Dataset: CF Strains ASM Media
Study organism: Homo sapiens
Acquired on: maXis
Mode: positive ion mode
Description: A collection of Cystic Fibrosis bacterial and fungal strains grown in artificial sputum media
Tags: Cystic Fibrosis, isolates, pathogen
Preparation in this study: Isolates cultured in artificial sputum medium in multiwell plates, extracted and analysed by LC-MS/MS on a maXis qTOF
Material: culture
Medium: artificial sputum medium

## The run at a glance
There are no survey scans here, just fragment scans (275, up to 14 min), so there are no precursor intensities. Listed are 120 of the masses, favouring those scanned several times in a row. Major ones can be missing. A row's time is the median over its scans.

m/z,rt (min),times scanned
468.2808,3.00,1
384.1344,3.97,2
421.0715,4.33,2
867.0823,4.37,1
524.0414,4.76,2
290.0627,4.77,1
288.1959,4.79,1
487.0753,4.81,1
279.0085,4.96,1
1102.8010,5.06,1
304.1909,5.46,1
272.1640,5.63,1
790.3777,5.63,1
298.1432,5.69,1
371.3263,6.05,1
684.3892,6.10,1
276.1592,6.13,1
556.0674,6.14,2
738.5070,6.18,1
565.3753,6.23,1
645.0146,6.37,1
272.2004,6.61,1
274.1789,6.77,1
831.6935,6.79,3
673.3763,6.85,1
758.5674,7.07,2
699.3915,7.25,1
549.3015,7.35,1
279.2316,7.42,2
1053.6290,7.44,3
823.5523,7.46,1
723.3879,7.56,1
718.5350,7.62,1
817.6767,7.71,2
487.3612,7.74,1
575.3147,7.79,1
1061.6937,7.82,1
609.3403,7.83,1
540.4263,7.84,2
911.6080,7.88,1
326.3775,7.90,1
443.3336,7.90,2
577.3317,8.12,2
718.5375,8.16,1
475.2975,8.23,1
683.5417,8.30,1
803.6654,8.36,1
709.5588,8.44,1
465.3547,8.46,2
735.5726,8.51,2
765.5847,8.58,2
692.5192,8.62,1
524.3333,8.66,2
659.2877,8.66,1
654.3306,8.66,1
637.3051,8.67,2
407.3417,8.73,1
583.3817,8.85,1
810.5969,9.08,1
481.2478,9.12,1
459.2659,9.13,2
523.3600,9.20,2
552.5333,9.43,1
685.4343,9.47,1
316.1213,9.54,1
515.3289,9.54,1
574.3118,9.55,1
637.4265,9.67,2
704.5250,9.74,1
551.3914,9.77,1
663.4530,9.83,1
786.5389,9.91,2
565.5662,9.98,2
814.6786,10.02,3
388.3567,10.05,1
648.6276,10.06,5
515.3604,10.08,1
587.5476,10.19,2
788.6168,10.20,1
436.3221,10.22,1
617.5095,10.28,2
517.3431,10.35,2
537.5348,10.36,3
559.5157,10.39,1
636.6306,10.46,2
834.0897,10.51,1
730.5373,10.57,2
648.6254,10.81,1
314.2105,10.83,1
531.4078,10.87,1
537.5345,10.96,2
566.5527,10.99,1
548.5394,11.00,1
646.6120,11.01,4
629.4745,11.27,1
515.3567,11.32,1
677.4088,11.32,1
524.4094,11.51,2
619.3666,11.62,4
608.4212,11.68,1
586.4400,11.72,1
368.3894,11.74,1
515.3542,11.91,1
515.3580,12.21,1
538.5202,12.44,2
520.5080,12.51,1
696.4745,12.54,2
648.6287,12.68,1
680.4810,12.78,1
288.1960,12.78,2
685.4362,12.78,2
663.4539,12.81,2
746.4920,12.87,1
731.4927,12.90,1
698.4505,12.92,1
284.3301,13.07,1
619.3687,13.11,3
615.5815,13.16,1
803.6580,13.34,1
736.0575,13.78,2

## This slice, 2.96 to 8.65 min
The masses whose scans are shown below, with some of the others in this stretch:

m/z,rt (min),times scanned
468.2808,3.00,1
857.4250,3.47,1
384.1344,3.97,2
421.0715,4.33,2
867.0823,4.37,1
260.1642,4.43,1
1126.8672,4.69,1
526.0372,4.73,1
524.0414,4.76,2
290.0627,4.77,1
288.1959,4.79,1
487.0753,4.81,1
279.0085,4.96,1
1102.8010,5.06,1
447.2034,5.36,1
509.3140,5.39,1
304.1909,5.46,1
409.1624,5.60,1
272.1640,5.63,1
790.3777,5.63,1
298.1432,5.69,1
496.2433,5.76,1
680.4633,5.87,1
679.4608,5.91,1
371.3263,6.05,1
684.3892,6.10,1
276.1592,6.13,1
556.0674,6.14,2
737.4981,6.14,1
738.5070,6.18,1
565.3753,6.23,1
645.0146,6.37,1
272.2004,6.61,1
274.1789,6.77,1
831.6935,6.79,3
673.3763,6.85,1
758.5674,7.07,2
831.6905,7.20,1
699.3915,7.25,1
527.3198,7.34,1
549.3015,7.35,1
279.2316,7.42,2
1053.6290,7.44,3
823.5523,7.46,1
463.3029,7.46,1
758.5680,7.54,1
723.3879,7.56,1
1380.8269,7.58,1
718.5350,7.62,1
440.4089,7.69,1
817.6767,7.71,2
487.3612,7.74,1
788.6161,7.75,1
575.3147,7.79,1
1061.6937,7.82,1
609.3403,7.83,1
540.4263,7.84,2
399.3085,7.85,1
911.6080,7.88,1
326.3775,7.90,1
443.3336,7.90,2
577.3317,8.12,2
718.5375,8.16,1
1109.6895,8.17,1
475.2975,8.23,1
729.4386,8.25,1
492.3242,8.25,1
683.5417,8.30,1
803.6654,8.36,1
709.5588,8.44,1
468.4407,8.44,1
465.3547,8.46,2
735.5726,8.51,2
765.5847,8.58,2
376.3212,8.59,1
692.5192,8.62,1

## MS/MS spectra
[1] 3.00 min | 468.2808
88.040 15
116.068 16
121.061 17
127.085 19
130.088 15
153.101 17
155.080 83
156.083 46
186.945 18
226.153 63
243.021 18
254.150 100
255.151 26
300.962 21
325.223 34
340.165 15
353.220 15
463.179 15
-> Fragments with one fitting formula: 88.040 C3H6NO2+. No formula scored well. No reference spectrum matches.

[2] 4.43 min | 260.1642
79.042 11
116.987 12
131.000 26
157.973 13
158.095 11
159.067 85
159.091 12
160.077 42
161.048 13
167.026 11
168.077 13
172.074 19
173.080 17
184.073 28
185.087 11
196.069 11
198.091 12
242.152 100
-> Likely formula C16H21NO2 ([M+H]+, ion C16H22NO2+).
Peak formulas, by exact mass: 158.095 C11H12N+ (C5H10O2 lost); 160.077 C10H10NO+ (C6H12O lost); 172.074 C11H10NO+ (C5H12O lost); 198.091 C13H12NO+; 242.152 C16H20NO+ (H2O lost)

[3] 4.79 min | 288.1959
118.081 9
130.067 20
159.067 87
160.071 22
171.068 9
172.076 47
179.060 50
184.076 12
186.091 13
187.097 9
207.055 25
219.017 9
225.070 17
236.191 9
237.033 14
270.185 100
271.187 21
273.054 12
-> The ion is C18H26NO2+.
Peak formulas, by exact mass: 172.076 C11H10NO+ (C7H16O lost); 186.091 C12H12NO+ (C6H14O lost); 270.185 C18H24NO+ (H2O lost)

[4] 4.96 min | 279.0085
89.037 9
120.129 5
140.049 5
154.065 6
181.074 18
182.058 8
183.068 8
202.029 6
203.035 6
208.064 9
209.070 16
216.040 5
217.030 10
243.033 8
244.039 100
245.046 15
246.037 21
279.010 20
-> Likely formula C13H8Cl2N2O ([M+H]+, ion C13H9Cl2N2O+).
Peak formulas, by exact mass: 140.049 C10H6N+ (C3H3Cl2NO lost); 154.065 C11H8N+ (C2HCl2NO lost); 203.035 C11H8ClN2+ (C2HClO lost); 209.070 C13H9N2O+ (Cl2 lost); 243.033 C13H8ClN2O+ (HCl lost); 279.010 C13H9Cl2N2O+ (precursor)

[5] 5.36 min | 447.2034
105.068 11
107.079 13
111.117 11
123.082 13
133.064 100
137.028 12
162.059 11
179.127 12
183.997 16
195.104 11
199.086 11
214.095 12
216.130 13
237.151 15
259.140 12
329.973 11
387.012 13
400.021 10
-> Tentative composition C24H31O8+. A better scan would help confirm this.

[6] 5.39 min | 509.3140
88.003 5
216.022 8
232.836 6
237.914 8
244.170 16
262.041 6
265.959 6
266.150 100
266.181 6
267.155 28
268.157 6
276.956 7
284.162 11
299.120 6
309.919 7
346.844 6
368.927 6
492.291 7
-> Tentative composition C32H42N2NaO2+. A better scan would help confirm this.
Peak formulas, by exact mass: 244.170 C16H22NO+; 266.150 C16H21NNaO+; 284.162 C16H23NNaO2+; 299.120 C20H15N2O+; 492.291 C32H39NNaO2+ (NH3 lost)

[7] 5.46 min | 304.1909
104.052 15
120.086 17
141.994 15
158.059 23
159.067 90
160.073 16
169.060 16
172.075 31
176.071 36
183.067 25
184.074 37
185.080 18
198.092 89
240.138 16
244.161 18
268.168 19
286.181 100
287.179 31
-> Losses from the precursor: H2O to 286.181. Tentative formulas, best first: C18H26NO3+, score 0.92. If right, neutral C18H25NO3, [M+H]+. Under C18H26NO3+: assigned product ions: 286.181 C18H24NO2+, 268.168 C18H22NO+, 240.138 C16H18NO+, 176.071 C10H10NO2+, 172.075 C11H10NO+, 158.059 C10H8NO+. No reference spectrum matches.

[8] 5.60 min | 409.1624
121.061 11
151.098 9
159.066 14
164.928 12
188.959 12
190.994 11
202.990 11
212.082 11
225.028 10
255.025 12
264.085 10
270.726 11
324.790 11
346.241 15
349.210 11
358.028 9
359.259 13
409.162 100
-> Tentative composition C22H26NaO6+. A better scan would help confirm this.

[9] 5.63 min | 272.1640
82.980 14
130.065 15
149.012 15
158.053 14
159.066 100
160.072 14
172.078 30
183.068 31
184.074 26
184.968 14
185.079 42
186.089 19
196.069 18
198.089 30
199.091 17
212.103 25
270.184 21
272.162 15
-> The ion is C17H22NO2+. Some main peaks are unassigned, so the spectrum may be mixed.

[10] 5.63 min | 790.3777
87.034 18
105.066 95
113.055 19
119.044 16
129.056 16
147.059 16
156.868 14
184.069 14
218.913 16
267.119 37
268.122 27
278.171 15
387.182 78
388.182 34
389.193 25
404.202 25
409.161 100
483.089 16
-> Tentative composition C44H56NO12+. Another ion of the same compound would help confirm this.
Peak formulas, by exact mass: 129.056 C6H9O3+; 267.119 C21H15+; 387.182 C22H27O6+; 404.202 C29H26NO+; 483.089 C24H19O11+

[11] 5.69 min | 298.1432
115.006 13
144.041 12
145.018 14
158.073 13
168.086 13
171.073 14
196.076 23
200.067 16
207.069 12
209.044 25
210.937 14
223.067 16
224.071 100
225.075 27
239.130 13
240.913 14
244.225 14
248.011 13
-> Likely formula C18H19NO3 ([M+H]+, ion C18H20NO3+). Some main peaks are unassigned, so the spectrum may be mixed.

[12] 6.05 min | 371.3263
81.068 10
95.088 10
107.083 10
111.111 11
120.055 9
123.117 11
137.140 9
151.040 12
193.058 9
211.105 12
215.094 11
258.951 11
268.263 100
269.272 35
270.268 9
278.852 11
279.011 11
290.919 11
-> Tentative composition C21H43N2O3+.
Peak formulas, by exact mass: 107.083 C3H11N2O2+; 123.117 C9H15+; 268.263 C17H34NO+ (C4H9NO2 lost)

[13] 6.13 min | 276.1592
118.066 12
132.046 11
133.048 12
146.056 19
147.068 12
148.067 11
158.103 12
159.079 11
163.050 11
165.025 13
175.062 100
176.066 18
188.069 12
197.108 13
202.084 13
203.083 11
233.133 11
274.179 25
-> Likely formula C16H21NO3 ([M+H]+, ion C16H22NO3+). Some main peaks are unassigned, so the spectrum may be mixed.

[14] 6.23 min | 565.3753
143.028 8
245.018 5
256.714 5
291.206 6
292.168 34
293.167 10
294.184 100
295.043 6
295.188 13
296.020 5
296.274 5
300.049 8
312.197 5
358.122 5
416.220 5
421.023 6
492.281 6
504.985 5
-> Tentative composition C36H50N2NaO2+. Another ion of the same compound would help confirm this.
Peak formulas, by exact mass: 293.167 C19H21N2O+; 312.197 C20H26NO2+

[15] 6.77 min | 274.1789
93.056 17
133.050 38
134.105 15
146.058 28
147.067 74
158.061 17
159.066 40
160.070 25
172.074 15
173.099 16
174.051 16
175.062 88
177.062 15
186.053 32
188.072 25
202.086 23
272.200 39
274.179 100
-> Likely formula C17H23NO2 ([M+H]+, ion C17H24NO2+).

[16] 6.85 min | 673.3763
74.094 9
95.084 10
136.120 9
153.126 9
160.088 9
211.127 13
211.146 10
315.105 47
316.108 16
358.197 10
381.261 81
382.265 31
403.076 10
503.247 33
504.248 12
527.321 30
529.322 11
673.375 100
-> Likely formula C32H58O13 ([M+Na]+, ion C32H58NaO13+).
Structure candidates for C32H58O13 [M+Na]+, most likely first: 38% Rha-Rha-C10-C10, CCCCCCCC(CC(=O)O)OC(=O)CC(CCCCCCC)OC1OC(C)C(O)C(O)C1OC1OC(C)C(O)C(O)C1O; 13% CCCCCCCC(CC(=O)O)OC(=O)CC(CCCCCCC)OC1OC(C)C(O)C(OC2OC(C)C(O)C(O)C2O)C1O; 8% CCCCCC(C)C(CC(=O)O)OC(=O)CC(OC1OC(C)C(O)C(O)C1OC1OC(C)C(O)C(O)C1O)C(C)CCCCC; 3% CCCCCCCC(CC(=O)O)OC(=O)CC(CCCCCCC)OC1OC(C)C(O)C(O)C1(O)C1OC(C)C(O)C(O)C1O; 38% not listed
Peak formulas, by exact mass: 153.126 C8H18NaO+; 315.105 C12H20NaO8+; 529.322 C24H49O12+ (C8H9NaO lost); 673.375 C32H58NaO13+ (precursor)

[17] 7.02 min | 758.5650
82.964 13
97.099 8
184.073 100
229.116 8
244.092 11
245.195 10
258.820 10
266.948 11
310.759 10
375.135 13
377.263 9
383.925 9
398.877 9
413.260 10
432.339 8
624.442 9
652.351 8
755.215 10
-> Tentative composition C42H81NO8P+.
Peak formulas, by exact mass: 184.073 C5H15NO4P+

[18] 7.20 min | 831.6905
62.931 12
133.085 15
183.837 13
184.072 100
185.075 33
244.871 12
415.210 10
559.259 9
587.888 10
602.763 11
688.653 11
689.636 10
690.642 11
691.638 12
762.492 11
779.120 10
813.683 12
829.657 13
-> Tentative composition C47H96N2O7P+. A better scan would help confirm this.
Peak formulas, by exact mass: 184.072 C5H15NO4P+; 690.642 C44H84NO4+; 813.683 C47H94N2O6P+ (H2O lost)

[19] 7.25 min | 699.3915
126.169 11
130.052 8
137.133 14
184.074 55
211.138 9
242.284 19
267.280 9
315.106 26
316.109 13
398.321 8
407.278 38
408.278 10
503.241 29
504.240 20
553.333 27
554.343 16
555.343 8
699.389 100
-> Losses from the precursor: C6H10O4 to 553.333. Fragments with one fitting formula: 137.133 C10H17+. No formula scored well. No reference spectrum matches.

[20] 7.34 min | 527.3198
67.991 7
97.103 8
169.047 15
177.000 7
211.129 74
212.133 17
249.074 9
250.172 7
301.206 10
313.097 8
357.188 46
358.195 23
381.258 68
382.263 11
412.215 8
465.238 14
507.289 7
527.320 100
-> Tentative composition C26H48NaO9+.

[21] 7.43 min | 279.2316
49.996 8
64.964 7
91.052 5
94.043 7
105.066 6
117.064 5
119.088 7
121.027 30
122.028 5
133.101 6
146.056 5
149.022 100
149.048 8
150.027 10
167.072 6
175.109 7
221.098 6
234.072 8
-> Tentative composition C18H31O2+. A better scan would help confirm this. Some main peaks are unassigned, so the spectrum may be mixed.

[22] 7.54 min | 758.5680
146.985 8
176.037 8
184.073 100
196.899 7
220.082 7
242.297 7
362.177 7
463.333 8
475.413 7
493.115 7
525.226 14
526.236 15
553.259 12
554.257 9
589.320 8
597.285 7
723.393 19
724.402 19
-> Lipid PC 34:2 (C42H80NO8P, [M+H]+); chains and positions are not fixed.
Peak formulas, by exact mass: 146.985 C4H4O4P+; 184.073 C5H15NO4P+; 475.413 C31H55O3+

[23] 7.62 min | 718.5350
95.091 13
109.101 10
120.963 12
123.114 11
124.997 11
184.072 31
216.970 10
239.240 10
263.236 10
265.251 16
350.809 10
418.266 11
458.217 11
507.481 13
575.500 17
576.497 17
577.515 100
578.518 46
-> The ion is C39H77NO8P+.
Peak formulas, by exact mass: 109.101 C8H13+; 184.072 C5H15NO4P+; 263.236 C18H31O+; 265.251 C18H33O+; 576.497 C36H66NO4+; 577.515 C37H69O4+ (C2H8NO4P lost)

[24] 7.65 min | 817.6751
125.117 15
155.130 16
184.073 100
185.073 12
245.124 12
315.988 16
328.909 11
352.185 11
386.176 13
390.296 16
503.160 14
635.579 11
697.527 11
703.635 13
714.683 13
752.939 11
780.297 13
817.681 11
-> Tentative composition C46H94N2O7P+. A better scan would help confirm this.
Peak formulas, by exact mass: 184.073 C5H15NO4P+; 817.681 C46H94N2O7P+ (precursor)

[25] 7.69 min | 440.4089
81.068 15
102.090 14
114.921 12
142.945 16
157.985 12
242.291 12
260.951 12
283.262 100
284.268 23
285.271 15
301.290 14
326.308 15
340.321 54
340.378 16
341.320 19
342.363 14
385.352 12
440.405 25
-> Tentative composition C27H54NO3+. A better scan would help confirm this.
Peak formulas, by exact mass: 102.090 C5H12NO+; 283.262 C18H35O2+ (C9H19NO lost); 326.308 C20H40NO2+ (C7H14O lost); 340.321 C21H42NO2+ (C6H12O lost); 341.320 C25H41+; 440.405 C27H54NO3+ (precursor)

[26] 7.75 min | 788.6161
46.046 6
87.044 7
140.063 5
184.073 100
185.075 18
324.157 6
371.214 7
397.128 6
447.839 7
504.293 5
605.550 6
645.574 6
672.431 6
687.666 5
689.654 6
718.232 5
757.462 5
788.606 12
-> phosphatidylcholine; PC 36:1; C44H86NO8P; [M+H]+. Only the total of carbons and double bonds is known.
Peak formulas, by exact mass: 87.044 C4H7O2+; 184.073 C5H15NO4P+; 324.157 C13H27NO6P+; 605.550 C39H73O4+ (C5H14NO4P lost)

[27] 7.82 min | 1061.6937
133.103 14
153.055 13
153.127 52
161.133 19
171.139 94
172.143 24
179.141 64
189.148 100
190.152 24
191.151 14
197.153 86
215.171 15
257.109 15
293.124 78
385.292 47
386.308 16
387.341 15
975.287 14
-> Tentatively CCCCC=CCC(CC(=O)OC(CCCCCCCCC)CC(=O)O)OC1OC(C)C(O)C(O)C1O or a related isomer (C28H50O9, [2M+H]+). Another ion of the same compound would help confirm this.
Peak formulas, by exact mass: 153.055 C8H9O3+; 153.127 C10H17O+; 161.133 C12H17+; 171.139 C10H19O2+; 189.148 C10H21O3+; 197.153 C12H21O2+; 293.124 C12H21O8+; 385.292 C22H41O5+

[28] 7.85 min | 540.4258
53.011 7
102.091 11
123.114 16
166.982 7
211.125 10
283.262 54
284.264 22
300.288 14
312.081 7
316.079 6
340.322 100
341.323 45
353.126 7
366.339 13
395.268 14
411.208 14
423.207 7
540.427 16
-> Likely formula C31H57NO6 ([M+H]+, ion C31H58NO6+). Class: Fatty Acyls.
Structure candidates for C31H57NO6 [M+H]+, most likely first: 23% CCCCCCCCCCCCCCCC(=O)OCCN1C(C)(C)CC(OC(=O)CCC(=O)O)CC1(C)C (in silico); 77% not listed
Peak formulas, by exact mass: 102.091 C5H12NO+; 283.262 C18H35O2+; 300.288 C18H38NO2+; 340.322 C21H42NO2+; 366.339 C23H44NO2+ (C8H14O4 lost); 540.427 C31H58NO6+ (precursor)

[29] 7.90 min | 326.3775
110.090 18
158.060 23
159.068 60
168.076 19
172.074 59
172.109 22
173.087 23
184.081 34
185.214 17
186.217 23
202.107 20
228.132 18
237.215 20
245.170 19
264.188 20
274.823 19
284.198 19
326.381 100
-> The ion is C22H48N+. A better scan would help confirm this. Some main peaks are unassigned, so the spectrum may be mixed.

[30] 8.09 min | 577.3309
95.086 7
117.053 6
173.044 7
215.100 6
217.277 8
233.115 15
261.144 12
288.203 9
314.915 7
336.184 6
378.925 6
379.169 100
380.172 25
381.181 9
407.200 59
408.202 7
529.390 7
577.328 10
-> Fragments with one fitting formula: 95.086 C7H11+. No formula scored well. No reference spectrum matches.

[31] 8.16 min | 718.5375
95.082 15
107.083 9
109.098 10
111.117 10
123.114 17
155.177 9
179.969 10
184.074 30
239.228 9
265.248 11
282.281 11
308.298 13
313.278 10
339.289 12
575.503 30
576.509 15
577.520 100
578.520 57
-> The ion is C39H77NO8P+.
Peak formulas, by exact mass: 111.117 C8H15+; 179.969 C3H3NO6P+; 282.281 C18H36NO+; 339.289 C21H39O3+; 575.503 C37H67O4+; 576.509 C33H71NO4P+ (C6H6O4 lost); 577.520 C37H69O4+ (C2H8NO4P lost)

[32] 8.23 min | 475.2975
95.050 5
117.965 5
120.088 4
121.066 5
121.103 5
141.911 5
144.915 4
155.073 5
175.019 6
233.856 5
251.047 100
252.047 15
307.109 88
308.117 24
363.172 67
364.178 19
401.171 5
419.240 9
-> [M+H]+ of C28H43O4P; best candidate, uncertain: bis(2,4-ditert-butylphenyl) hydrogen phosphate, CC(C)(C)c1ccc(OP(=O)(O)Oc2ccc(C(C)(C)C)cc2C(C)(C)C)c(C(C)(C)C)c1. Class: Organic phosphoric acids and derivatives.
Structure candidates for C28H43O4P [M+H]+, most likely first: 67% bis(2,4-ditert-butylphenyl) hydrogen phosphate, CC(C)(C)c1ccc(OP(=O)(O)Oc2ccc(C(C)(C)C)cc2C(C)(C)C)c(C(C)(C)C)c1; 33% not listed
Peak formulas, by exact mass: 95.050 C6H7O+; 121.066 C8H9O+; 307.109 C16H20O4P+ (C12H24 lost); 363.172 C20H28O4P+ (C8H16 lost)

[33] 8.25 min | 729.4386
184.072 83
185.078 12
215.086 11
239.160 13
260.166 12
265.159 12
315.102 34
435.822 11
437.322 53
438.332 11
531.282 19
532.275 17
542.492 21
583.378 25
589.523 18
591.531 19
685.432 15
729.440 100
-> Losses from the precursor: C6H10O4 to 583.378. No formula scored well. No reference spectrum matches.

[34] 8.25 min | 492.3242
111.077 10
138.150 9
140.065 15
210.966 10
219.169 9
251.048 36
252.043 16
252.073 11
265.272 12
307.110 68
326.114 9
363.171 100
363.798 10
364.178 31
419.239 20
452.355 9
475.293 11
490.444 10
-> Comes out with scan 32, and together they fit one molecule, C28H43O4P, as [M+H]+ there and [M+NH4]+ here. So this ion is probably C28H47NO4P+.
Peak formulas, by exact mass: 307.110 C16H20O4P+ (C12H27N lost); 363.171 C20H28O4P+ (C8H19N lost); 475.293 C28H44O4P+ (NH3 lost)

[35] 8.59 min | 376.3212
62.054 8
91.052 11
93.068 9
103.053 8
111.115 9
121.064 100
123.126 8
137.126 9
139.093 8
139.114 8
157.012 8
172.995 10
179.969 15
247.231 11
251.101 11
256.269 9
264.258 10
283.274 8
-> The ion is C24H42NO2+.
Peak formulas, by exact mass: 121.064 C8H9O+

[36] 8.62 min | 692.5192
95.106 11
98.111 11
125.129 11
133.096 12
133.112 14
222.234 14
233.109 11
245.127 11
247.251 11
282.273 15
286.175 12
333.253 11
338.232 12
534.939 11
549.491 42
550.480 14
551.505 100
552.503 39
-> PE 32:0, C37H74NO8P, [M+H]+; phosphatidylethanolamine by its class-specific fragments.
Peak formulas, by exact mass: 333.253 C18H38O3P+; 338.232 C19H32NO4+; 549.491 C35H65O4+; 550.480 C34H64NO4+; 551.505 C35H67O4+ (C2H8NO4P lost)

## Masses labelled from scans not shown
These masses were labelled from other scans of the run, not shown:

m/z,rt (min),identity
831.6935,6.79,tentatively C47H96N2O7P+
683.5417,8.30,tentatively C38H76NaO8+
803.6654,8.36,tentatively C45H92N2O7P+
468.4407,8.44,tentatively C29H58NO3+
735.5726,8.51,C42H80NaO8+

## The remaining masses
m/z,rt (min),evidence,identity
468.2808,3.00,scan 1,unknown
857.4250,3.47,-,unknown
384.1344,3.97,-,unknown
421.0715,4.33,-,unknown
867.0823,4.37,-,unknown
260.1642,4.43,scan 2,probably C16H21NO2 [M+H]+
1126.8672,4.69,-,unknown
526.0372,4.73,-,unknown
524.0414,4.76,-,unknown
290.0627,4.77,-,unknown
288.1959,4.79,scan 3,C18H26NO2+
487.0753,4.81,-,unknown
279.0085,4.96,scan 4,probably C13H8Cl2N2O [M+H]+
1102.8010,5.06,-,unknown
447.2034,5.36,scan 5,tentatively C24H31O8+
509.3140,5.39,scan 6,tentatively C32H42N2NaO2+
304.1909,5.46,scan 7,unknown
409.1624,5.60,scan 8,tentatively C22H26NaO6+
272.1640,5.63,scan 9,probably C17H22NO2+ (the spectrum may be mixed)
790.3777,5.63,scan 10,tentatively C44H56NO12+
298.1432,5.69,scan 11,probably C18H19NO3 [M+H]+ (the spectrum may be mixed)
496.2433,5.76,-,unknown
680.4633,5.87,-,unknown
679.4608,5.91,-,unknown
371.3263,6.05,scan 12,tentatively C21H43N2O3+
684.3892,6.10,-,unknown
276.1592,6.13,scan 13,probably C16H21NO3 [M+H]+ (the spectrum may be mixed)
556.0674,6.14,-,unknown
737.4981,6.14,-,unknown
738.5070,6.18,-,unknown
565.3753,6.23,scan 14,tentatively C36H50N2NaO2+
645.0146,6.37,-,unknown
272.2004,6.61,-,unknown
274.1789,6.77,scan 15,probably C17H23NO2 [M+H]+
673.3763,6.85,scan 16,probably C32H58O13 [M+Na]+
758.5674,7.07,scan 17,tentatively C42H81NO8P+
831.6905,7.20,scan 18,tentatively C47H96N2O7P+
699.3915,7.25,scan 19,unknown
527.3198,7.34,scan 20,tentatively C26H48NaO9+
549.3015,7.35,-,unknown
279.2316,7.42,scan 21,tentatively C18H31O2+ (the spectrum may be mixed)
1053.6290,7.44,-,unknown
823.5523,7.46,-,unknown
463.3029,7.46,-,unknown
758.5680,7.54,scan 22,"PC 34:2, C42H80NO8P [M+H]+"
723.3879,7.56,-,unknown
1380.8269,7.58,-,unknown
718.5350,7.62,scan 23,C39H77NO8P+
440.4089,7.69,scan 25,tentatively C27H54NO3+
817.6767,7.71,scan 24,tentatively C46H94N2O7P+
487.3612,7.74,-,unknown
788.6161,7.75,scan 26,"PC 36:1, C44H86NO8P [M+H]+"
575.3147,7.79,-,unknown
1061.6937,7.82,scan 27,"tentatively CCCCC=CCC(CC(=O)OC(CCCCCCCCC)CC(=O)O)OC1OC(C)C(O)C(O)C1O or an isomer, C28H50O9 [2M+H]+"
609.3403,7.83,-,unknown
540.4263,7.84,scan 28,probably C31H57NO6 [M+H]+
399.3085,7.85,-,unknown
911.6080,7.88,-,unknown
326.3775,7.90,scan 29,probably C22H48N+ (the spectrum may be mixed)
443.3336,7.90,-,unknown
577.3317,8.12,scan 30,unknown
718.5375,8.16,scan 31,C39H77NO8P+
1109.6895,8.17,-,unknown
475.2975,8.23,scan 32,"tentatively bis(2,4-ditert-butylphenyl) hydrogen phosphate, C28H43O4P [M+H]+, usually a lab contaminant"
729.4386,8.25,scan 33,unknown
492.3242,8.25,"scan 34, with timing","probably [M+NH4]+ of the molecule that gives 475.2975 (C28H43O4P), usually a lab contaminant"
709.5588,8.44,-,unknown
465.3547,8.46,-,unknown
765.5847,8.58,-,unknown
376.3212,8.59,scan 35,C24H42NO2+
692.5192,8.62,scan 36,"PE 32:0, C37H74NO8P [M+H]+"

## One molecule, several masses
- At 8.23 min, 2 masses probably come from one molecule, tentatively bis(2,4-ditert-butylphenyl) hydrogen phosphate (C28H43O4P), usually a lab contaminant: 475.2975 [M+H]+ and 492.3242 [M+NH4]+.